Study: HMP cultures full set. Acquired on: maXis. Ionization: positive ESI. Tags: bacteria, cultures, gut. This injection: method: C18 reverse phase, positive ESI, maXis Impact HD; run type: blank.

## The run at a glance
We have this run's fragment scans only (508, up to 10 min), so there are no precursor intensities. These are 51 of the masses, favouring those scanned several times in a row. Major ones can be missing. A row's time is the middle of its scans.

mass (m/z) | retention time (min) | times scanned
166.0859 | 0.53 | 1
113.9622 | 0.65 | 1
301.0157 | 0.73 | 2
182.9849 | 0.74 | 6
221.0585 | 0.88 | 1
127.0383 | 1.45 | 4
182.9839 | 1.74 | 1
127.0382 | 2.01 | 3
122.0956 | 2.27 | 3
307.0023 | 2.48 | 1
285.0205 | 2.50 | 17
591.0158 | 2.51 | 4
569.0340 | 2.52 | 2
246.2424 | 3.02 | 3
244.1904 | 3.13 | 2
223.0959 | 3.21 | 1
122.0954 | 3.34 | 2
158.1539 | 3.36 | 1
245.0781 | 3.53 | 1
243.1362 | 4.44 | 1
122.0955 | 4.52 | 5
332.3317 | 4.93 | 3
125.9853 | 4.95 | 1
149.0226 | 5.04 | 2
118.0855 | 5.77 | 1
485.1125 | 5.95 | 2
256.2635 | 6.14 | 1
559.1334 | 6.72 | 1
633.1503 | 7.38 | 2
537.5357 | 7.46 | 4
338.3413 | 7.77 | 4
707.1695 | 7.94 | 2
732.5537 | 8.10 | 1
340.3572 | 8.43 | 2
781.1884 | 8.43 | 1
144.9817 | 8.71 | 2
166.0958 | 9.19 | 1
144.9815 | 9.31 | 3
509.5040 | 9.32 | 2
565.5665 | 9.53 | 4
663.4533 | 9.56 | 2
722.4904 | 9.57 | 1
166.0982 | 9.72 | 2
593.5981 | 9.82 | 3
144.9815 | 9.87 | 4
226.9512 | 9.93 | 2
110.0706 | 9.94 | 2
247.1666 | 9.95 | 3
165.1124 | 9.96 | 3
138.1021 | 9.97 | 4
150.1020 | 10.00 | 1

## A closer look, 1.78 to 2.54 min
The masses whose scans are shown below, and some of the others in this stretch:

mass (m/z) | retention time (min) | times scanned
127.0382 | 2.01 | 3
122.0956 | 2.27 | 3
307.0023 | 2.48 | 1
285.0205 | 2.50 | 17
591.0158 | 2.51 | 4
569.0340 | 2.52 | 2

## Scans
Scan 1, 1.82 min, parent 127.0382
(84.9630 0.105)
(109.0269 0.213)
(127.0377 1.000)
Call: Composition C6H7O3+; not identified further.
Peak formulas, by exact mass: 109.0269: C6H5O2+ (H2O lost); 127.0377: C6H7O3+ (precursor)

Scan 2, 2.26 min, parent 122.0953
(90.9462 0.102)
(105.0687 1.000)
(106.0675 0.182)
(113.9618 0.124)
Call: Composition C8H12N+; not identified further. Class: Benzene and substituted derivatives.
Peak formulas, by exact mass: 105.0687: C8H9+ (NH3 lost)

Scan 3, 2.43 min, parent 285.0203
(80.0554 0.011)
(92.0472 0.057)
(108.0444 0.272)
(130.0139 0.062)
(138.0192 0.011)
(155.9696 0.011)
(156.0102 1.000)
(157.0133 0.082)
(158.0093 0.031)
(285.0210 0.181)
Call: C10H9ClN4O2S, seen as [M+H]+; assigned to Sulfachloropyridazine, Nc1ccc(S(=O)(=O)Nc2ccc(Cl)nn2)cc1. Class: Benzene and substituted derivatives.
Peak formulas, by exact mass: 108.0444: C6H6NO+ (C4H4ClN3OS lost); 156.0102: C6H6NO2S+ (piece *S(=O)(=O)c1ccc(N)cc1); 285.0210: C10H10ClN4O2S+ (precursor)
Candidates for C10H9ClN4O2S [M+H]+, with the chance of each: Sulfachloropyridazine, Nc1ccc(S(=O)(=O)Nc2ccc(Cl)nn2)cc1: 0.91; Sulfaclozine, Nc1ccc(S(=O)(=O)Nc2cncc(Cl)n2)cc1: 0.04; something else: 0.05

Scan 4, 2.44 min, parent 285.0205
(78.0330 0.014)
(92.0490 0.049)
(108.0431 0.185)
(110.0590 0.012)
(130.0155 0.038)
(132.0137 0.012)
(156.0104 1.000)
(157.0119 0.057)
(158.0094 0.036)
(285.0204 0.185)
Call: Neutral formula C10H9ClN4O2S ([M+H]+); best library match Sulfachloropyridazine, SMILES c1(S(=O)(=O)Nc2ccc(Cl)nn2)ccc(N)cc1. Could also be Sulfaclozine (Nc1ccc(S(=O)(=O)Nc2cncc(Cl)n2)cc1). Compound class: Benzenoids > Benzene and substituted derivatives.
Peak formulas, by exact mass: 92.0490: C6H6N+ (C4H4ClN3O2S lost); 110.0590: C6H8NO+ (C4H2ClN3OS lost); 130.0155: C4H5ClN3+ (C6H5NO2S lost); 156.0104: C6H6NO2S+ (C4H4ClN3 lost); 285.0204: C10H10ClN4O2S+ (precursor)

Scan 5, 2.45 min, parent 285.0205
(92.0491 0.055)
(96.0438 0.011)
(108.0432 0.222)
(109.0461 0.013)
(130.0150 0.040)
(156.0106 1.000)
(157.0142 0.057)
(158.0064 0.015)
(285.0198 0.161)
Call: C10H9ClN4O2S, seen as [M+H]+; assigned to Sulfachloropyridazine, Nc1ccc(S(=O)(=O)Nc2ccc(Cl)nn2)cc1. Class: Benzene and substituted derivatives.
Peak formulas, by exact mass: 92.0491: C6H6N+ (piece *c1ccc(N)cc1); 108.0432: C6H6NO+ (C4H4ClN3OS lost); 156.0106: C6H6NO2S+ (piece *S(=O)(=O)c1ccc(N)cc1); 285.0198: C10H10ClN4O2S+ (precursor)
Candidates for C10H9ClN4O2S [M+H]+, with the chance of each: Sulfachloropyridazine, Nc1ccc(S(=O)(=O)Nc2ccc(Cl)nn2)cc1: 0.91; Sulfaclozine, Nc1ccc(S(=O)(=O)Nc2cncc(Cl)n2)cc1: 0.04; something else: 0.05

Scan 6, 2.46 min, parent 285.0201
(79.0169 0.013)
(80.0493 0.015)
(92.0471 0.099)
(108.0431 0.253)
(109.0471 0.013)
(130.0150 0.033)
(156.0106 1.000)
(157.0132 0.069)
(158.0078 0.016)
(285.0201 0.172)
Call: Composition C10H10ClN4O2S+; not identified further. Class: Benzene and substituted derivatives.
Peak formulas, by exact mass: 108.0431: C6H6NO+ (C4H4ClN3OS lost); 156.0106: C6H6NO2S+ (C4H4ClN3 lost); 285.0201: C10H10ClN4O2S+ (precursor)

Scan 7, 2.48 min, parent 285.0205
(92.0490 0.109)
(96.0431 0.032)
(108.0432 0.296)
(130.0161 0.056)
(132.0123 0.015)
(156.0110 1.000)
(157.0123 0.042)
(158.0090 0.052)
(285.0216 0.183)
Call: C10H9ClN4O2S, seen as [M+H]+; assigned to Sulfachloropyridazine, Nc1ccc(S(=O)(=O)Nc2ccc(Cl)nn2)cc1. Class: Benzene and substituted derivatives.
Peak formulas, by exact mass: 92.0490: C6H6N+ (piece *c1ccc(N)cc1); 108.0432: C6H6NO+ (C4H4ClN3OS lost); 130.0161: C4H5ClN3+ (piece *Nc1ccc(Cl)nn1); 156.0110: C6H6NO2S+ (piece *S(=O)(=O)c1ccc(N)cc1); 285.0216: C10H10ClN4O2S+ (precursor)
Candidates for C10H9ClN4O2S [M+H]+, with the chance of each: Sulfachloropyridazine, Nc1ccc(S(=O)(=O)Nc2ccc(Cl)nn2)cc1: 0.91; Sulfaclozine, Nc1ccc(S(=O)(=O)Nc2cncc(Cl)n2)cc1: 0.04; something else: 0.05

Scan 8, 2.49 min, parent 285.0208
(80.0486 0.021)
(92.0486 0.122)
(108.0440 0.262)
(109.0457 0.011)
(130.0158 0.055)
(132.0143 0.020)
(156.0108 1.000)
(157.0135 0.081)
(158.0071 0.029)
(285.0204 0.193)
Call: C10H9ClN4O2S, seen as [M+H]+; assigned to Sulfachloropyridazine, Nc1ccc(S(=O)(=O)Nc2ccc(Cl)nn2)cc1. Class: Benzene and substituted derivatives.
Peak formulas, by exact mass: 92.0486: C6H6N+ (piece *c1ccc(N)cc1); 108.0440: C6H6NO+ (C4H4ClN3OS lost); 130.0158: C4H5ClN3+ (piece *Nc1ccc(Cl)nn1); 156.0108: C6H6NO2S+ (piece *S(=O)(=O)c1ccc(N)cc1); 285.0204: C10H10ClN4O2S+ (precursor)
Candidates for C10H9ClN4O2S [M+H]+, with the chance of each: Sulfachloropyridazine, Nc1ccc(S(=O)(=O)Nc2ccc(Cl)nn2)cc1: 0.91; Sulfaclozine, Nc1ccc(S(=O)(=O)Nc2cncc(Cl)n2)cc1: 0.04; something else: 0.05

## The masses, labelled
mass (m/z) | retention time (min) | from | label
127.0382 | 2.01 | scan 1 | C6H7O3+
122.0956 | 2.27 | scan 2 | C8H12N+
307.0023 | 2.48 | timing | probably [M+Na]+ of the molecule that gives 285.0205 (Sulfachloropyridazine), often an added standard
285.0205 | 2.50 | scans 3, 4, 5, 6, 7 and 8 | Sulfachloropyridazine, C10H9ClN4O2S [M+H]+, often an added standard
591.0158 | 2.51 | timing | probably [2M+Na]+ of the molecule that gives 285.0205 (Sulfachloropyridazine), often an added standard
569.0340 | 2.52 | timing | probably [2M+H]+ of the molecule that gives 285.0205 (Sulfachloropyridazine), often an added standard

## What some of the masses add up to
- At 2.50 min, 4 masses probably come from one molecule, Sulfachloropyridazine (C10H9ClN4O2S), often an added standard: 285.0205 [M+H]+, 307.0023 [M+Na]+, 569.0340 [2M+H]+ and 591.0158 [2M+Na]+.